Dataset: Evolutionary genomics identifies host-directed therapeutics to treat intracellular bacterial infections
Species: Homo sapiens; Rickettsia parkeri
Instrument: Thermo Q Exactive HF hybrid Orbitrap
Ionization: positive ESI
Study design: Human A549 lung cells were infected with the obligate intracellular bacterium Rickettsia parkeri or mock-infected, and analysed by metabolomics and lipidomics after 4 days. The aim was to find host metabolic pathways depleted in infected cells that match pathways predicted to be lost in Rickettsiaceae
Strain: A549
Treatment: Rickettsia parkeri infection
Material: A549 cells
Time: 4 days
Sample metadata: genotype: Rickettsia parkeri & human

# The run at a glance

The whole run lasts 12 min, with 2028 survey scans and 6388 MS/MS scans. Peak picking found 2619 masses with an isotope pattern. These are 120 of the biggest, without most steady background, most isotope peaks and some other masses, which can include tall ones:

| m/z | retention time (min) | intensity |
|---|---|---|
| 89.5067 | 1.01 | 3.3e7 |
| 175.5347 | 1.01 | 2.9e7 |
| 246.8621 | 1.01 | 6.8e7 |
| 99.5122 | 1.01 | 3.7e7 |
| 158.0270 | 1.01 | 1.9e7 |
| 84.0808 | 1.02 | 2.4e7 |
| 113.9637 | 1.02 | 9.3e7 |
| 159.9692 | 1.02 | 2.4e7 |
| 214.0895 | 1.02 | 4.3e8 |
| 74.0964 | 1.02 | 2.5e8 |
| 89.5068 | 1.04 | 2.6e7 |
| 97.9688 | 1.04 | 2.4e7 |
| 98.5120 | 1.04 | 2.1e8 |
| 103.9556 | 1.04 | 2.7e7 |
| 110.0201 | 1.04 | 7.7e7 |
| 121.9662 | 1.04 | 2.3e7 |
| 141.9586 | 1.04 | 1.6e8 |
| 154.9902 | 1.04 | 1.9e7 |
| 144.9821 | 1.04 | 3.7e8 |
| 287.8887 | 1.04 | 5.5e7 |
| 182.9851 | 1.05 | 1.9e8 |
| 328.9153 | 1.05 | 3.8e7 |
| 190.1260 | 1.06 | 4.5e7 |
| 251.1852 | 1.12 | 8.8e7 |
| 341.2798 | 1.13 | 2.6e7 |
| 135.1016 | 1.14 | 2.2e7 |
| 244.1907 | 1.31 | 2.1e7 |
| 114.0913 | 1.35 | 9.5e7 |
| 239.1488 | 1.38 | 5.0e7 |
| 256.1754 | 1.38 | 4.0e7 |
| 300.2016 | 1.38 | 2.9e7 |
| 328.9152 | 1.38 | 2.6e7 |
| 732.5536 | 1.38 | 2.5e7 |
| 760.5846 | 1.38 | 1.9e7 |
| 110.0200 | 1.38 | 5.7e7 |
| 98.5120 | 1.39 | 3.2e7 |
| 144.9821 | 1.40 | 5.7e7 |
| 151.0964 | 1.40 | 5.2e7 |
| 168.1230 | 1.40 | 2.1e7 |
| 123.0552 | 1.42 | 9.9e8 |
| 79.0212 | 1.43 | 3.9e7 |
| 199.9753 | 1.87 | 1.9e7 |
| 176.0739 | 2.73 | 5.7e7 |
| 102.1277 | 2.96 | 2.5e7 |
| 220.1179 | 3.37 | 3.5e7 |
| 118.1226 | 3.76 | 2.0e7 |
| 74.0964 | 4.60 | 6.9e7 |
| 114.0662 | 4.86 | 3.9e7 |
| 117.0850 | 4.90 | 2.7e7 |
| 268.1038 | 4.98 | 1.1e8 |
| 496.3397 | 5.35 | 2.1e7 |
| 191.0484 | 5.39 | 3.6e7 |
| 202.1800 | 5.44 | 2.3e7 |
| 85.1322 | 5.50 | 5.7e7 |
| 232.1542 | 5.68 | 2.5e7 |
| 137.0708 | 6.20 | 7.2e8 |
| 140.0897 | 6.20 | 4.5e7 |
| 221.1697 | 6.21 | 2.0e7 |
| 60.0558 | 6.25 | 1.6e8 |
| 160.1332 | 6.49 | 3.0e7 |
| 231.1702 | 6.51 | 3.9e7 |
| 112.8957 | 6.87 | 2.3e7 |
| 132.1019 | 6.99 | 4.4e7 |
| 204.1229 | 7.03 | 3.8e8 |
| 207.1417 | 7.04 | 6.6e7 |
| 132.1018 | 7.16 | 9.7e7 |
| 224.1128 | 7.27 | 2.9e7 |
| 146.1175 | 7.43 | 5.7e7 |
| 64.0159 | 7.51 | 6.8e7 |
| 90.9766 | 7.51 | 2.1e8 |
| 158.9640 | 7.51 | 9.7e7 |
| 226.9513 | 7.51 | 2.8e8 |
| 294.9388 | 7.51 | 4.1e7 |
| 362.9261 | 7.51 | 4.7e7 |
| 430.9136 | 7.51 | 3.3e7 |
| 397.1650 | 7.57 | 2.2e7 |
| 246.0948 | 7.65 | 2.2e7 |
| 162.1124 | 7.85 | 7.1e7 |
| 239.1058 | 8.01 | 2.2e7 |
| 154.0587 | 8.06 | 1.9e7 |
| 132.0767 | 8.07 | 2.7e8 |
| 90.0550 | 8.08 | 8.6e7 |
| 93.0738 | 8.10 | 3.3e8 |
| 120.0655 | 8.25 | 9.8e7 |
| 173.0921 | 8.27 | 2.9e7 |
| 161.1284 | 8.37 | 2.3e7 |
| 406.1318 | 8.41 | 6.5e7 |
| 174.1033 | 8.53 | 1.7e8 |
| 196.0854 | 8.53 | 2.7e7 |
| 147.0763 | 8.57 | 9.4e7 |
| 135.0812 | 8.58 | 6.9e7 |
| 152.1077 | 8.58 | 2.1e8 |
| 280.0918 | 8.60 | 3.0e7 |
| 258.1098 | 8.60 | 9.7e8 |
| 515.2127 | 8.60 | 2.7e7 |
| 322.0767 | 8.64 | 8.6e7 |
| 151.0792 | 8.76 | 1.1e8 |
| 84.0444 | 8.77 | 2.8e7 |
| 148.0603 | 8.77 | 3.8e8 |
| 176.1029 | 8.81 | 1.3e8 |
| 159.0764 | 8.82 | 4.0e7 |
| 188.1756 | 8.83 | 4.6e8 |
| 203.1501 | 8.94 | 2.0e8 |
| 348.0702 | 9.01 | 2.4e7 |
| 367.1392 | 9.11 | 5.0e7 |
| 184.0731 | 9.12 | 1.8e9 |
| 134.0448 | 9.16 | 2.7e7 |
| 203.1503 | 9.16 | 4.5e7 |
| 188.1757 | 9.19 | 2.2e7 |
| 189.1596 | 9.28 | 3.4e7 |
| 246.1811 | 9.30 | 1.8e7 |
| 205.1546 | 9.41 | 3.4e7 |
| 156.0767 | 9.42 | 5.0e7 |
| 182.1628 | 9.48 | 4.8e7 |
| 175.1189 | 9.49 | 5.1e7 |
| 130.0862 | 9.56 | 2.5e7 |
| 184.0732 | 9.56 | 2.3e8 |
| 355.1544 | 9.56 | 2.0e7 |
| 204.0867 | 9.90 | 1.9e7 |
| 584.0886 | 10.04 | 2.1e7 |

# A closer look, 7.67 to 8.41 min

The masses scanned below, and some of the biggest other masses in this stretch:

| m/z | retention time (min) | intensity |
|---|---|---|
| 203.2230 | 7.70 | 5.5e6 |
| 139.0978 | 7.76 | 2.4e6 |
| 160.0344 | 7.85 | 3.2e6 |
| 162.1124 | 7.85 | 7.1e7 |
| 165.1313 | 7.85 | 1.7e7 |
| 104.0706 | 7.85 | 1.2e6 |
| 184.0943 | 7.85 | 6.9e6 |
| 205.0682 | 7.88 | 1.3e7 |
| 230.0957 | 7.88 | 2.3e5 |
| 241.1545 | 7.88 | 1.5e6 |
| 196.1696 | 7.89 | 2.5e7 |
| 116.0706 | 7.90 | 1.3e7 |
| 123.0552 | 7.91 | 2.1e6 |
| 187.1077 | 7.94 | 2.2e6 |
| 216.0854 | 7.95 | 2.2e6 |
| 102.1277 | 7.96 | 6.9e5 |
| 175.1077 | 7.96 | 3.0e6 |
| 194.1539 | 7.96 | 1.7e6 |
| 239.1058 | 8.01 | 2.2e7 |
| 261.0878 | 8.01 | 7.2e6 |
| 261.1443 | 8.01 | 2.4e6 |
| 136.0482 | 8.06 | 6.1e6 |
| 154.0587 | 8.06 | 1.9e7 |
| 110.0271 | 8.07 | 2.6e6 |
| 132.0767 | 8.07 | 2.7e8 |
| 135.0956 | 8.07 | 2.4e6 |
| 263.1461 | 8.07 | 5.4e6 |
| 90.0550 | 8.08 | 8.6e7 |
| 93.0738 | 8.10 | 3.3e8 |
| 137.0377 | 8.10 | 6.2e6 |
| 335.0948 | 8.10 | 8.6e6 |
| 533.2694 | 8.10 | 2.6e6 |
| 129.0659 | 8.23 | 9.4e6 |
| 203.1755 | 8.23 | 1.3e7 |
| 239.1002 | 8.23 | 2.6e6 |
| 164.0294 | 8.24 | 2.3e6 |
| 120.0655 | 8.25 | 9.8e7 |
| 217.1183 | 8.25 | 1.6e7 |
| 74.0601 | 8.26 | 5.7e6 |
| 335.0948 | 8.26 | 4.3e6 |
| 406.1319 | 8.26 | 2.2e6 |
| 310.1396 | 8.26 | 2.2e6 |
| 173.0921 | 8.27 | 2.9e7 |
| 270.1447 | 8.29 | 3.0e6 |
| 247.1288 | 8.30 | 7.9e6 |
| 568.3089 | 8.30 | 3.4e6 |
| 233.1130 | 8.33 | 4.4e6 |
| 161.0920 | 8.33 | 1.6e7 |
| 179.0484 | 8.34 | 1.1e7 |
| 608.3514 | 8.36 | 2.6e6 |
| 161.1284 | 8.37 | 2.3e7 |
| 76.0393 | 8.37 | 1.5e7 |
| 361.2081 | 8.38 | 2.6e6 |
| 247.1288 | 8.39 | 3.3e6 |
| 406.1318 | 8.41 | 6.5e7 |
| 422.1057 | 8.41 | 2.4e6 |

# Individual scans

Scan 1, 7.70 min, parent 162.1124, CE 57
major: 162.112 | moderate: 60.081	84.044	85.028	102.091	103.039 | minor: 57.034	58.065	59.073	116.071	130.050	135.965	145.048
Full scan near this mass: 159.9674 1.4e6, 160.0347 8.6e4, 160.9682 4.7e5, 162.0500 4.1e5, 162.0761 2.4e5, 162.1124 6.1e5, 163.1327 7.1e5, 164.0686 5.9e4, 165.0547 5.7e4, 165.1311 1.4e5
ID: The ion is C7H16NO3+. (p = 1.00).
Peak assignments: 162.112 = C7H16NO3+ (precursor) | 116.071 = C5H10NO2+ (loss of C2H6O) | 103.039 = C4H7O3+ (loss of C3H9N) | 102.091 = C5H12NO+ (loss of C2H4O2) | 85.028 = C4H5O2+ | 84.044 = C4H6NO+ | 60.081 = C3H10N+ (loss of C4H6O3) | 58.065 = C3H8N+ (loss of C4H8O3) | 57.034 = C3H5O+ (loss of C4H11NO2)

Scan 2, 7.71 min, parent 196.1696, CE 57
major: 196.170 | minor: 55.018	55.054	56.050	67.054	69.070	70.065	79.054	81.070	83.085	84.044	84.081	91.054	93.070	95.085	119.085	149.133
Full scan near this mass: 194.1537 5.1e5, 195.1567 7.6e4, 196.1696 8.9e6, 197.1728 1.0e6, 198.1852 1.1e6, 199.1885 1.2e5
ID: Ion C12H22NO+, likely [M+H]+ of C12H21NO; structure open. (p = 0.75).
Possible structures for C12H21NO [M+H]+ (probability): 5-[(E)-oct-1-enyl]pyrrolidin-2-one, CCCCCCC=CC1CCC(=O)N1: 0.17 | not listed: 0.83
Peak assignments: 196.170 = C12H22NO+ (precursor) | 149.133 = C11H17+ (loss of CH5NO) | 119.085 = C9H11+ | 95.085 = C7H11+ (loss of C5H11NO) | 93.070 = C7H9+ (loss of C5H13NO) | 91.054 = C7H7+ | 84.081 = C5H10N+ (loss of C7H12O) | 84.044 = C4H6NO+ (loss of C8H16) | 83.085 = C6H11+ (loss of C6H11NO) | 81.070 = C6H9+ (loss of C6H13NO) | 79.054 = C6H7+ (loss of C6H15NO) | 70.065 = C4H8N+ (loss of C8H14O) | 69.070 = C5H9+ (loss of C7H13NO) | 67.054 = C5H7+ (loss of C7H15NO) | 56.050 = C3H6N+ (loss of C9H16O) | 55.054 = C4H7+ (loss of C8H15NO) | 55.018 = C3H3O+ (loss of C9H19N)

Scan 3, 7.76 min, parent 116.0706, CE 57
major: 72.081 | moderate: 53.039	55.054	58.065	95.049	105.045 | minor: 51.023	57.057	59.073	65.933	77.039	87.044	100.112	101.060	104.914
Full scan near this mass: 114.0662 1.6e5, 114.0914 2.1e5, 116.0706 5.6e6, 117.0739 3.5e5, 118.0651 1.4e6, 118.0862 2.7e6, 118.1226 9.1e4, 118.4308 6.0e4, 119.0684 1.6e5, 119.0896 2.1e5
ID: The ion is C5H10NO2+. (p = 1.00).
Peak assignments: 72.081 = C4H10N+ (loss of CO2) | 58.065 = C3H8N+ (loss of C2H2O2) | 55.054 = C4H7+ (loss of CH3NO2) | 53.039 = C4H5+ (loss of CH5NO2)

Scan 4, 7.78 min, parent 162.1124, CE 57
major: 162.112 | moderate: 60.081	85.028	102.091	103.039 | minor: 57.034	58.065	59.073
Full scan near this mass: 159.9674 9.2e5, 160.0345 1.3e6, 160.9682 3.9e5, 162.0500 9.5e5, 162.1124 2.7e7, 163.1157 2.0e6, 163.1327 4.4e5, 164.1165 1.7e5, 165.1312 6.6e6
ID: The ion is C7H16NO3+. (p = 1.00).
Peak assignments: 162.112 = C7H16NO3+ (precursor) | 103.039 = C4H7O3+ (loss of C3H9N) | 102.091 = C5H12NO+ (loss of C2H4O2) | 85.028 = C4H5O2+ | 60.081 = C3H10N+ (loss of C4H6O3) | 58.065 = C3H8N+ (loss of C4H8O3) | 57.034 = C3H5O+ (loss of C4H11NO2)

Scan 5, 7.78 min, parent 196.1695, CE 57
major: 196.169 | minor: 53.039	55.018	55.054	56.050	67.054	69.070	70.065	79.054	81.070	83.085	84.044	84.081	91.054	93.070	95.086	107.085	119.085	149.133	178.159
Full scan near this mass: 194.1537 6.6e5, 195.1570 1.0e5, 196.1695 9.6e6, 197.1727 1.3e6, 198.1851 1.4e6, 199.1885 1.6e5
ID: Ion C12H22NO+, likely [M+H]+ of C12H21NO; structure open. (p = 0.75).
Possible structures for C12H21NO [M+H]+ (probability): 5-[(E)-oct-1-enyl]pyrrolidin-2-one, CCCCCCC=CC1CCC(=O)N1: 0.16 | not listed: 0.84
Peak assignments: 196.169 = C12H22NO+ (precursor) | 178.159 = C12H20N+ (loss of H2O) | 149.133 = C11H17+ (loss of CH5NO) | 119.085 = C9H11+ | 107.085 = C8H11+ (loss of C4H11NO) | 95.086 = C7H11+ (loss of C5H11NO) | 93.070 = C7H9+ (loss of C5H13NO) | 91.054 = C7H7+ | 84.081 = C5H10N+ (loss of C7H12O) | 84.044 = C4H6NO+ (loss of C8H16) | 83.085 = C6H11+ (loss of C6H11NO) | 81.070 = C6H9+ (loss of C6H13NO) | 79.054 = C6H7+ (loss of C6H15NO) | 70.065 = C4H8N+ (loss of C8H14O) | 69.070 = C5H9+ (loss of C7H13NO) | 67.054 = C5H7+ (loss of C7H15NO) | 56.050 = C3H6N+ (loss of C9H16O) | 55.054 = C4H7+ (loss of C8H15NO) | 55.018 = C3H3O+ (loss of C9H19N) | 53.039 = C4H5+ (loss of C8H17NO)

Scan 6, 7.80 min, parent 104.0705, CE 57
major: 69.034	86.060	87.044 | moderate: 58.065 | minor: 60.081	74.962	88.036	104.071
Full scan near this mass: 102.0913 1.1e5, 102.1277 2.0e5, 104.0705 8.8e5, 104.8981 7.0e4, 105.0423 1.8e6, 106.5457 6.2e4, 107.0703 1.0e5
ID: The ion is C4H10NO2+. (p = 1.00).
Peak assignments: 104.071 = C4H10NO2+ (precursor) | 87.044 = C4H7O2+ (loss of NH3) | 86.060 = C4H8NO+ (loss of H2O) | 69.034 = C4H5O+ (loss of H2O + NH3) | 60.081 = C3H10N+ (loss of CO2) | 58.065 = C3H8N+ (loss of CH2O2)

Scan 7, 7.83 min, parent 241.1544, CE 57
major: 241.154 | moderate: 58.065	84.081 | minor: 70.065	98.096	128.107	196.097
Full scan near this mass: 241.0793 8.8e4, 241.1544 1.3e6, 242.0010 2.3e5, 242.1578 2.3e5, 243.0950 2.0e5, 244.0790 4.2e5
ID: The ion is C12H21N2O3+. (p = 1.00). Likely class: Carboxylic acids and derivatives.
Peak assignments: 241.154 = C12H21N2O3+ (precursor) | 196.097 = C10H14NO3+ (loss of C2H7N) | 128.107 = C7H14NO+ (loss of C5H7NO2) | 98.096 = C6H12N+ (loss of C6H9NO3) | 84.081 = C5H10N+ (loss of C7H11NO3) | 70.065 = C4H8N+ (loss of C8H13NO3) | 58.065 = C3H8N+ (loss of C9H13NO3)

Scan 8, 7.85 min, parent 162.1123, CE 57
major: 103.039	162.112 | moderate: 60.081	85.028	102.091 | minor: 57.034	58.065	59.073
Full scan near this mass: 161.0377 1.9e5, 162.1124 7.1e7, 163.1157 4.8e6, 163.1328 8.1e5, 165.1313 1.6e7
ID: The ion is C7H16NO3+. (p = 1.00). Likely class: Organonitrogen compounds.
Peak assignments: 162.112 = C7H16NO3+ (precursor) | 103.039 = C4H7O3+ (loss of C3H9N) | 102.091 = C5H12NO+ (loss of C2H4O2) | 85.028 = C4H5O2+ | 60.081 = C3H10N+ (loss of C4H6O3) | 58.065 = C3H8N+ (loss of C4H8O3) | 57.034 = C3H5O+ (loss of C4H11NO2)

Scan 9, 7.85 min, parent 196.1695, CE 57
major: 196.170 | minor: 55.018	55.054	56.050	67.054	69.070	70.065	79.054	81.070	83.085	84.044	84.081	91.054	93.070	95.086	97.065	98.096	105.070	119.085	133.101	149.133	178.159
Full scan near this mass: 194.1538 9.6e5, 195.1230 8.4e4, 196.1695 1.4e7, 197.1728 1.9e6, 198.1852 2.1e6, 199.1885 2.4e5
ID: Ion C12H22NO+, likely [M+H]+ of C12H21NO; structure open. (p = 0.75).
Possible structures for C12H21NO [M+H]+ (probability): 5-[(E)-oct-1-enyl]pyrrolidin-2-one, CCCCCCC=CC1CCC(=O)N1: 0.16 | not listed: 0.84
Peak assignments: 196.170 = C12H22NO+ (precursor) | 178.159 = C12H20N+ (loss of H2O) | 149.133 = C11H17+ (loss of CH5NO) | 133.101 = C10H13+ | 119.085 = C9H11+ | 105.070 = C8H9+ | 98.096 = C6H12N+ (loss of C6H10O) | 97.065 = C6H9O+ (loss of C6H13N) | 95.086 = C7H11+ (loss of C5H11NO) | 93.070 = C7H9+ (loss of C5H13NO) | 91.054 = C7H7+ | 84.081 = C5H10N+ (loss of C7H12O) | 84.044 = C4H6NO+ (loss of C8H16) | 83.085 = C6H11+ (loss of C6H11NO) | 81.070 = C6H9+ (loss of C6H13NO) | 79.054 = C6H7+ (loss of C6H15NO) | 70.065 = C4H8N+ (loss of C8H14O) | 69.070 = C5H9+ (loss of C7H13NO) | 67.054 = C5H7+ (loss of C7H15NO) | 56.050 = C3H6N+ (loss of C9H16O) | 55.054 = C4H7+ (loss of C8H15NO) | 55.018 = C3H3O+ (loss of C9H19N)

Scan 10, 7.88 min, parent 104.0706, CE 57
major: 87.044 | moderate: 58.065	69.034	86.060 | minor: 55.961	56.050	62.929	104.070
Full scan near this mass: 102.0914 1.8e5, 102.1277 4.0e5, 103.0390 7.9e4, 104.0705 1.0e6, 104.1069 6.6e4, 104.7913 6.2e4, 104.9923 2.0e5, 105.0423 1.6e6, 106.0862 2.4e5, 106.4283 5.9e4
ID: The ion is C4H10NO2+. (p = 1.00).
Peak assignments: 104.070 = C4H10NO2+ (precursor) | 87.044 = C4H7O2+ (loss of NH3) | 86.060 = C4H8NO+ (loss of H2O) | 69.034 = C4H5O+ (loss of H2O + NH3) | 58.065 = C3H8N+ (loss of CH2O2) | 56.050 = C3H6N+ (loss of CH4O2)

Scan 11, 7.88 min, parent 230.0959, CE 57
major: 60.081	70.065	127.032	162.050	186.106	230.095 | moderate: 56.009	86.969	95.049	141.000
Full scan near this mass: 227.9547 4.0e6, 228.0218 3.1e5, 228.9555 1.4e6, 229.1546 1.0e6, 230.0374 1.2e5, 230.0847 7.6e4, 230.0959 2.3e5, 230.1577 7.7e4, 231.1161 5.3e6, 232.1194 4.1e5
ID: The ion is C9H16N3O2S+. (p = 1.00). Likely class: Carboxylic acids and derivatives.
Peak assignments: 230.095 = C9H16N3O2S+ (precursor) | 186.106 = C8H16N3S+ (loss of CO2) | 141.000 = C6H5O2S+ (loss of C3H11N3) | 127.032 = C5H7N2S+ (loss of C4H9NO2) | 95.049 = C6H7O+ (loss of C3H9N3OS) | 70.065 = C4H8N+ (loss of C5H8N2O2S) | 60.081 = C3H10N+ (loss of C6H6N2O2S)

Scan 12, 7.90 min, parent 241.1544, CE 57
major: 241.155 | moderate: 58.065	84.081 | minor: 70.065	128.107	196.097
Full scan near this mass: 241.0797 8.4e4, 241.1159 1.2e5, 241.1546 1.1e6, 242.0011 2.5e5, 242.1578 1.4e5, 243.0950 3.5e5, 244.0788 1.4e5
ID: The ion is C12H21N2O3+. (p = 1.00). Likely class: Carboxylic acids and derivatives.
Peak assignments: 241.155 = C12H21N2O3+ (precursor) | 196.097 = C10H14NO3+ (loss of C2H7N) | 128.107 = C7H14NO+ (loss of C5H7NO2) | 84.081 = C5H10N+ (loss of C7H11NO3) | 70.065 = C4H8N+ (loss of C8H13NO3) | 58.065 = C3H8N+ (loss of C9H13NO3)

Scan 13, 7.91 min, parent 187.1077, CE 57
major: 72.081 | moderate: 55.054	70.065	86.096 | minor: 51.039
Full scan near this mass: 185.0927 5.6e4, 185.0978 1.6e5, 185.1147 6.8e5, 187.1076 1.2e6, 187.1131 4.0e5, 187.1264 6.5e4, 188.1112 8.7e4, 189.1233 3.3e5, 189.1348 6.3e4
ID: The ion is C8H15N2O3+. (p = 0.99). Likely class: Carboxylic acids and derivatives.
Peak assignments: 86.096 = C5H12N+ (loss of C3H3NO3) | 72.081 = C4H10N+ (loss of C4H5NO3) | 70.065 = C4H8N+ (loss of C4H7NO3) | 55.054 = C4H7+ (loss of C4H8N2O3)

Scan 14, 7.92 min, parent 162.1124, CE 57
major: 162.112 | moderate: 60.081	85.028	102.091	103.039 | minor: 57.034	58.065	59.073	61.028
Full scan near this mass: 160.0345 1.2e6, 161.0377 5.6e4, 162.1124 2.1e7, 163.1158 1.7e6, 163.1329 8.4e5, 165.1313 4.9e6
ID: The ion is C7H16NO3+. (p = 1.00).
Peak assignments: 162.112 = C7H16NO3+ (precursor) | 103.039 = C4H7O3+ (loss of C3H9N) | 102.091 = C5H12NO+ (loss of C2H4O2) | 85.028 = C4H5O2+ | 60.081 = C3H10N+ (loss of C4H6O3) | 58.065 = C3H8N+ (loss of C4H8O3) | 57.034 = C3H5O+ (loss of C4H11NO2)

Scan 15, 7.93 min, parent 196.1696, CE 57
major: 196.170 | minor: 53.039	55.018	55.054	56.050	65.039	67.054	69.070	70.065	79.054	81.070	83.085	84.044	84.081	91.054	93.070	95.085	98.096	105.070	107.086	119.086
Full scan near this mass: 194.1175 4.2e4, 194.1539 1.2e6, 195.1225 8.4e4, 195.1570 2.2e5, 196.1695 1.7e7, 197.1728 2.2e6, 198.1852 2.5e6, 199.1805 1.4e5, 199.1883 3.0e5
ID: The ion is C12H22NO+. (p = 1.00).
Peak assignments: 196.170 = C12H22NO+ (precursor) | 119.086 = C9H11+ | 107.086 = C8H11+ (loss of C4H11NO) | 105.070 = C8H9+ | 98.096 = C6H12N+ (loss of C6H10O) | 95.085 = C7H11+ (loss of C5H11NO) | 93.070 = C7H9+ (loss of C5H13NO) | 91.054 = C7H7+ | 84.081 = C5H10N+ (loss of C7H12O) | 84.044 = C4H6NO+ (loss of C8H16) | 83.085 = C6H11+ (loss of C6H11NO) | 81.070 = C6H9+ (loss of C6H13NO) | 79.054 = C6H7+ (loss of C6H15NO) | 70.065 = C4H8N+ (loss of C8H14O) | 69.070 = C5H9+ (loss of C7H13NO) | 67.054 = C5H7+ (loss of C7H15NO) | 65.039 = C5H5+ (loss of C7H17NO) | 56.050 = C3H6N+ (loss of C9H16O) | 55.054 = C4H7+ (loss of C8H15NO) | 55.018 = C3H3O+ (loss of C9H19N) | 53.039 = C4H5+ (loss of C8H17NO)

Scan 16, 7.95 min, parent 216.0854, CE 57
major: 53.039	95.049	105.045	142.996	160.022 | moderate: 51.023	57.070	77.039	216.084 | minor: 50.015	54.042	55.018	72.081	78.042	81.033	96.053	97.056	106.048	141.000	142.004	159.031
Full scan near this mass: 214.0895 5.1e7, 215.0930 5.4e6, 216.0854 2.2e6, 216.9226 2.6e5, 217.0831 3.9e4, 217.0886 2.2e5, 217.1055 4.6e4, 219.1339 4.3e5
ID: Losses from the precursor: C4H8 to 160.022. Fragments with one fitting formula: 105.045 C6H5N2+, 95.049 C6H7O+, 81.033 C5H5O+, 77.039 C6H5+, 72.081 C4H10N+, 57.070 C4H9+, 53.039 C4H5+, 51.023 C4H3+. No formula scored well. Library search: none.

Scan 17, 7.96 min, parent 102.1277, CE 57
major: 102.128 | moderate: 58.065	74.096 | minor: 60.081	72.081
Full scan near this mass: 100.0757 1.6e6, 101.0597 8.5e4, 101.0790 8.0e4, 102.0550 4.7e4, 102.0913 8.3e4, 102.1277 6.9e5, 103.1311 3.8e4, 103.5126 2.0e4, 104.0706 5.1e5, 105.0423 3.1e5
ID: Likely Triethylamine, CCN(CC)CC (C6H15N, [M+H]+). (p = 0.76).
Possible structures for C6H15N [M+H]+ (probability): Triethylamine, CCN(CC)CC: 0.76 | not listed: 0.24
Peak assignments: 102.128 = C6H16N+ (precursor) | 74.096 = C4H12N+ (loss of C2H4) | 72.081 = C4H10N+ (loss of C2H6) | 60.081 = C3H10N+ (loss of C3H6) | 58.065 = C3H8N+ (loss of C3H8)

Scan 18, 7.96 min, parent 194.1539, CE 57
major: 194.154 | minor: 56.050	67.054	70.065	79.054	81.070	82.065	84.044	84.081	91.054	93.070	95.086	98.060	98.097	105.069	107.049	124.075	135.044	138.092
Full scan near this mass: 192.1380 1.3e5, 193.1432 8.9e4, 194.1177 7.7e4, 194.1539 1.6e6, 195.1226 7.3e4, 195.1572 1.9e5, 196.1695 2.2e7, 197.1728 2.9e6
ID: Ion C12H20NO+, likely [M+H]+ of C12H19NO; structure open. (p = 0.83).
Possible structures for C12H19NO [M+H]+ (probability): 1-azatricyclo[7.3.1.05,13]tridecan-2-one, O=C1CCC2CCCC3CCCN1C32: 0.15 | 4-methyl-9-azatricyclo[7.3.0.03,5]dodecan-8-one, CC1C2CCC(=O)N3CCCC3CC12: 0.06 | C=CCC1CCCC(=O)N2CCCC12: 0.05 | not listed: 0.74
Peak assignments: 194.154 = C12H20NO+ (precursor) | 138.092 = C8H12NO+ (loss of C4H8) | 124.075 = C7H10NO+ (loss of C5H10) | 107.049 = C7H7O+ (loss of C5H13N) | 105.069 = C8H9+ (loss of C4H11NO) | 98.097 = C6H12N+ (loss of C6H8O) | 98.060 = C5H8NO+ (loss of C7H12) | 95.086 = C7H11+ (loss of C5H9NO) | 93.070 = C7H9+ (loss of C5H11NO) | 91.054 = C7H7+ (loss of C5H13NO) | 84.081 = C5H10N+ (loss of C7H10O) | 84.044 = C4H6NO+ (loss of C8H14) | 82.065 = C5H8N+ (loss of C7H12O) | 81.070 = C6H9+ (loss of C6H11NO) | 79.054 = C6H7+ (loss of C6H13NO) | 70.065 = C4H8N+ (loss of C8H12O) | 67.054 = C5H7+ (loss of C7H13NO) | 56.050 = C3H6N+ (loss of C9H14O)

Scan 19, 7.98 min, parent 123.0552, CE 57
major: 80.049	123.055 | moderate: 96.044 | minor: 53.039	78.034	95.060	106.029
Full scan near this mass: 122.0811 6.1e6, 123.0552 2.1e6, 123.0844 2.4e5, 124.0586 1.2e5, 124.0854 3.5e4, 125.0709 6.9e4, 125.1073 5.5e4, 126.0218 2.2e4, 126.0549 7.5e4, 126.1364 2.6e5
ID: Level 2: Nicotinamide | C6H6N2O | [M+H]+ | NC(=O)c1cccnc1.
Peak assignments: 123.055 = C6H7N2O+ (precursor) | 106.029 = C6H4NO+ (loss of NH3) | 96.044 = C5H6NO+ (loss of HCN) | 80.049 = C5H6N+ (loss of HNCO) | 78.034 = C5H4N+ (loss of CH3NO) | 53.039 = C4H5+ (loss of C2H2N2O)

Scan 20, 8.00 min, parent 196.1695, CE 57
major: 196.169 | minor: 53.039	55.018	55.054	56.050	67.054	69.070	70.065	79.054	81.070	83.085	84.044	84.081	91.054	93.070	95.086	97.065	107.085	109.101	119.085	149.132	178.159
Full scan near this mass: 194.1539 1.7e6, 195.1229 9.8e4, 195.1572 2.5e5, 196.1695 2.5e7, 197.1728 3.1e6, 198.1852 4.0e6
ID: Ion C12H22NO+, likely [M+H]+ of C12H21NO; structure open. (p = 0.74).
Possible structures for C12H21NO [M+H]+ (probability): 5-[(E)-oct-1-enyl]pyrrolidin-2-one, CCCCCCC=CC1CCC(=O)N1: 0.16 | not listed: 0.84
Peak assignments: 196.169 = C12H22NO+ (precursor) | 178.159 = C12H20N+ (loss of H2O) | 149.132 = C11H17+ (loss of CH5NO) | 119.085 = C9H11+ | 109.101 = C8H13+ (loss of C4H9NO) | 107.085 = C8H11+ (loss of C4H11NO) | 97.065 = C6H9O+ (loss of C6H13N) | 95.086 = C7H11+ (loss of C5H11NO) | 93.070 = C7H9+ (loss of C5H13NO) | 91.054 = C7H7+ | 84.081 = C5H10N+ (loss of C7H12O) | 84.044 = C4H6NO+ (loss of C8H16) | 83.085 = C6H11+ (loss of C6H11NO) | 81.070 = C6H9+ (loss of C6H13NO) | 79.054 = C6H7+ (loss of C6H15NO) | 70.065 = C4H8N+ (loss of C8H14O) | 69.070 = C5H9+ (loss of C7H13NO) | 67.054 = C5H7+ (loss of C7H15NO) | 56.050 = C3H6N+ (loss of C9H16O) | 55.054 = C4H7+ (loss of C8H15NO) | 55.018 = C3H3O+ (loss of C9H19N) | 53.039 = C4H5+ (loss of C8H17NO)

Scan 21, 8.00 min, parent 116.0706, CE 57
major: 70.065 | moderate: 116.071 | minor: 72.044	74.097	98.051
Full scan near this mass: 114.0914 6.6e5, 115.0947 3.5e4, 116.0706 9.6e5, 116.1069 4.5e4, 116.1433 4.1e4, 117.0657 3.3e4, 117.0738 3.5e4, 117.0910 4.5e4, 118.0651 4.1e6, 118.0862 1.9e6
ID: The ion is C5H10NO2+. May be an in-source fragment. (p = 1.00).
Peak assignments: 116.071 = C5H10NO2+ (precursor) | 70.065 = C4H8N+ (loss of CH2O2)

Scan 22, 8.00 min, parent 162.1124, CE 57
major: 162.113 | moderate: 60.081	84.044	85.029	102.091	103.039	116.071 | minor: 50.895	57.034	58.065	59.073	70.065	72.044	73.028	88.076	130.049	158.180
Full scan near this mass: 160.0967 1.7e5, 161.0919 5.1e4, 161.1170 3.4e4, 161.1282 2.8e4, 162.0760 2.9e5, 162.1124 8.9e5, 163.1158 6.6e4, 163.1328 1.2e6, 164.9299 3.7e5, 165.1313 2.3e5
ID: The ion is C7H16NO3+. (p = 1.00).
Peak assignments: 162.113 = C7H16NO3+ (precursor) | 116.071 = C5H10NO2+ (loss of C2H6O) | 103.039 = C4H7O3+ (loss of C3H9N) | 102.091 = C5H12NO+ (loss of C2H4O2) | 88.076 = C4H10NO+ (loss of C3H6O2) | 85.029 = C4H5O2+ | 84.044 = C4H6NO+ | 73.028 = C3H5O2+ (loss of C4H11NO) | 72.044 = C3H6NO+ (loss of C4H10O2) | 70.065 = C4H8N+ (loss of C3H8O3) | 60.081 = C3H10N+ (loss of C4H6O3) | 58.065 = C3H8N+ (loss of C4H8O3) | 57.034 = C3H5O+ (loss of C4H11NO2)

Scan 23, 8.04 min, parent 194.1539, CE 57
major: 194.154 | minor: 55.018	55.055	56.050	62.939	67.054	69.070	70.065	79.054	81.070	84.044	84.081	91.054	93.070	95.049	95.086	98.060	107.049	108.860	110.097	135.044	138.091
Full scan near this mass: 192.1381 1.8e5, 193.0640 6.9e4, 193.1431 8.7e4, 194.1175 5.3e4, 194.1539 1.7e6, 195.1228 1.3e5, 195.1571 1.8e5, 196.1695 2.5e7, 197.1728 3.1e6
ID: Ion C12H20NO+, likely [M+H]+ of C12H19NO; structure open. (p = 0.85).
Possible structures for C12H19NO [M+H]+ (probability): 1-azatricyclo[7.3.1.05,13]tridecan-2-one, O=C1CCC2CCCC3CCCN1C32: 0.15 | 4-methyl-9-azatricyclo[7.3.0.03,5]dodecan-8-one, CC1C2CCC(=O)N3CCCC3CC12: 0.06 | C=CCC1CCCC(=O)N2CCCC12: 0.05 | not listed: 0.74
Peak assignments: 194.154 = C12H20NO+ (precursor) | 138.091 = C8H12NO+ (loss of C4H8) | 110.097 = C7H12N+ (loss of C5H8O) | 107.049 = C7H7O+ (loss of C5H13N) | 98.060 = C5H8NO+ (loss of C7H12) | 95.086 = C7H11+ (loss of C5H9NO) | 95.049 = C6H7O+ (loss of C6H13N) | 93.070 = C7H9+ (loss of C5H11NO) | 91.054 = C7H7+ (loss of C5H13NO) | 84.081 = C5H10N+ (loss of C7H10O) | 84.044 = C4H6NO+ (loss of C8H14) | 81.070 = C6H9+ (loss of C6H11NO) | 79.054 = C6H7+ (loss of C6H13NO) | 70.065 = C4H8N+ (loss of C8H12O) | 69.070 = C5H9+ (loss of C7H11NO) | 67.054 = C5H7+ (loss of C7H13NO) | 56.050 = C3H6N+ (loss of C9H14O) | 55.055 = C4H7+ (loss of C8H13NO) | 55.018 = C3H3O+ (loss of C9H17N)

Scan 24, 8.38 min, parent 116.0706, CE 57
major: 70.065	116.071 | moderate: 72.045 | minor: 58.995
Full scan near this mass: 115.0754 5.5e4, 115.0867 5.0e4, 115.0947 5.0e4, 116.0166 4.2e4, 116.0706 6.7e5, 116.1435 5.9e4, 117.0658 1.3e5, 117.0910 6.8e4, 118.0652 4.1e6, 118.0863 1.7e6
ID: The ion is C5H10NO2+. May be an in-source fragment. (p = 1.00).
Peak assignments: 116.071 = C5H10NO2+ (precursor) | 72.045 = C3H6NO+ (loss of C2H4O) | 70.065 = C4H8N+ (loss of CH2O2)

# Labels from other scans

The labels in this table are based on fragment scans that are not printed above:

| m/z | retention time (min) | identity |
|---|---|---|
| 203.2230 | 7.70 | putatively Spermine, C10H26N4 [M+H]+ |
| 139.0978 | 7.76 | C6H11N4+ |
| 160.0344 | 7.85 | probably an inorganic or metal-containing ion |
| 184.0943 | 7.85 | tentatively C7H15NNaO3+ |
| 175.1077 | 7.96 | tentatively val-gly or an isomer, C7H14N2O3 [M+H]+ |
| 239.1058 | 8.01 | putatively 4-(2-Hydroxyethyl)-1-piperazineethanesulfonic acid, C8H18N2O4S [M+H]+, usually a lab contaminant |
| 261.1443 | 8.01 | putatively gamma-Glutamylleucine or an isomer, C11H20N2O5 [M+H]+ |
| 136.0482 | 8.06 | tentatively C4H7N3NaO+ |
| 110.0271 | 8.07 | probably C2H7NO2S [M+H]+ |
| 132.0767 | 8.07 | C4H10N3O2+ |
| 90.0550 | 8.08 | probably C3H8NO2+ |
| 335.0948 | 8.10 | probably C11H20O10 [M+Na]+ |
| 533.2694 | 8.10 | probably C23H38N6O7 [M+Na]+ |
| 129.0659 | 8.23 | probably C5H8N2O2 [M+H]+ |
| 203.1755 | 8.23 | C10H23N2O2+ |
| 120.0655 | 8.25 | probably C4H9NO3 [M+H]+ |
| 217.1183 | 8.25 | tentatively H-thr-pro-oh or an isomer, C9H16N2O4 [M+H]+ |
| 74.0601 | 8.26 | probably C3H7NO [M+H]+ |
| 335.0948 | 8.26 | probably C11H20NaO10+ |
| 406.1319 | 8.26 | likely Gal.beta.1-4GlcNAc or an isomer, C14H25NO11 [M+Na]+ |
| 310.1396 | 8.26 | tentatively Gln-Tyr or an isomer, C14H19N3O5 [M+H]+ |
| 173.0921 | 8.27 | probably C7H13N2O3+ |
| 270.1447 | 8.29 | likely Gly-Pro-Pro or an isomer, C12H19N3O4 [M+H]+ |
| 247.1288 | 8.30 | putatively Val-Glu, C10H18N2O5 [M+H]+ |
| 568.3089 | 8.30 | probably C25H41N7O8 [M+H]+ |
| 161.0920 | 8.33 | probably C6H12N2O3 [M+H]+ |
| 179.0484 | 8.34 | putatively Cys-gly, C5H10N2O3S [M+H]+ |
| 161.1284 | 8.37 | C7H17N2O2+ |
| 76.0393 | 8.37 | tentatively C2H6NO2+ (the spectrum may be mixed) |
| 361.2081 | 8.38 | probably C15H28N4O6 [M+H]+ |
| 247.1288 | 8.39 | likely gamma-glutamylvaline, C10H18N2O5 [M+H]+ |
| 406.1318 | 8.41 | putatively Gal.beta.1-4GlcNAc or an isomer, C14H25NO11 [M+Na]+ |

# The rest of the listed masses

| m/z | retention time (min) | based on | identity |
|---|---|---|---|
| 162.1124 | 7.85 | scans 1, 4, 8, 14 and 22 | C7H16NO3+ |
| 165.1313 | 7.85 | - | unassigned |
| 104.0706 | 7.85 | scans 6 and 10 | C4H10NO2+ |
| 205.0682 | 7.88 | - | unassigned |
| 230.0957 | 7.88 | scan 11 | C9H16N3O2S+ |
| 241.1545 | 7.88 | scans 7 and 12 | C12H21N2O3+ |
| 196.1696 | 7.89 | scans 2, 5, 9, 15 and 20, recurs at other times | probably C12H21NO [M+H]+ (perhaps background, or a peak's tail) |
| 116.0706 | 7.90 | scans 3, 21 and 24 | C5H10NO2+ |
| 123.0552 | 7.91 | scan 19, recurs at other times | putatively Nicotinamide, C6H6N2O [M+H]+ (perhaps background, or a peak's tail) |
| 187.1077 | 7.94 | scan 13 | C8H15N2O3+ |
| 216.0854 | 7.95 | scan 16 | unassigned |
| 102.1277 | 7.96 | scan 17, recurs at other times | likely Triethylamine, C6H15N [M+H]+, usually a lab contaminant (perhaps background, or a peak's tail) |
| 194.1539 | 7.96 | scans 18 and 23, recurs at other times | probably C12H19NO [M+H]+ (perhaps background, or a peak's tail) |
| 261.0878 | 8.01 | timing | probably [M+Na]+ of the molecule that gives 239.1058 (C8H18N2O4S), usually a lab contaminant |
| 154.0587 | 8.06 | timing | probably [M+Na]+ of the molecule that gives 132.0767 (C4H9N3O2) |
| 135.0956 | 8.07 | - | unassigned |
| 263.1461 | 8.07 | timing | probably [2M+H]+ of the molecule that gives 132.0767 (C4H9N3O2) |
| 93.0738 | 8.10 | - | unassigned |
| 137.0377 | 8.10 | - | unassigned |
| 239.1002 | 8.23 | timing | probably [M+Na]+ of the molecule that gives 217.1183 (tentatively H-thr-pro-oh or an isomer) |
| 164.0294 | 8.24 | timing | probably [M+2Na-H]+ of the molecule that gives 120.0655 (C4H9NO3) |
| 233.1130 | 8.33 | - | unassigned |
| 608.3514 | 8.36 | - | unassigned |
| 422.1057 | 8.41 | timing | probably [M+K]+ of the molecule that gives 406.1318 (putatively Gal.beta.1-4GlcNAc or an isomer) |

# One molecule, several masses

- At 8.01 min, 2 masses probably come from one molecule, putatively 4-(2-Hydroxyethyl)-1-piperazineethanesulfonic acid (C8H18N2O4S), usually a lab contaminant: 239.1058 [M+H]+ and 261.0878 [M+Na]+.
- At 8.07 min, 3 masses probably come from one molecule, C4H9N3O2: 132.0767 [M+H]+, 154.0587 [M+Na]+ and 263.1461 [2M+H]+.
- At 8.25 min, 2 masses probably come from one molecule, tentatively H-thr-pro-oh or an isomer (C9H16N2O4): 217.1183 [M+H]+ and 239.1002 [M+Na]+.
- At 8.25 min, 2 masses probably come from one molecule, C4H9NO3: 120.0655 [M+H]+ and 164.0294 [M+2Na-H]+.
- At 8.41 min, 2 masses probably come from one molecule, putatively Gal.beta.1-4GlcNAc or an isomer (C14H25NO11): 406.1318 [M+Na]+ and 422.1057 [M+K]+.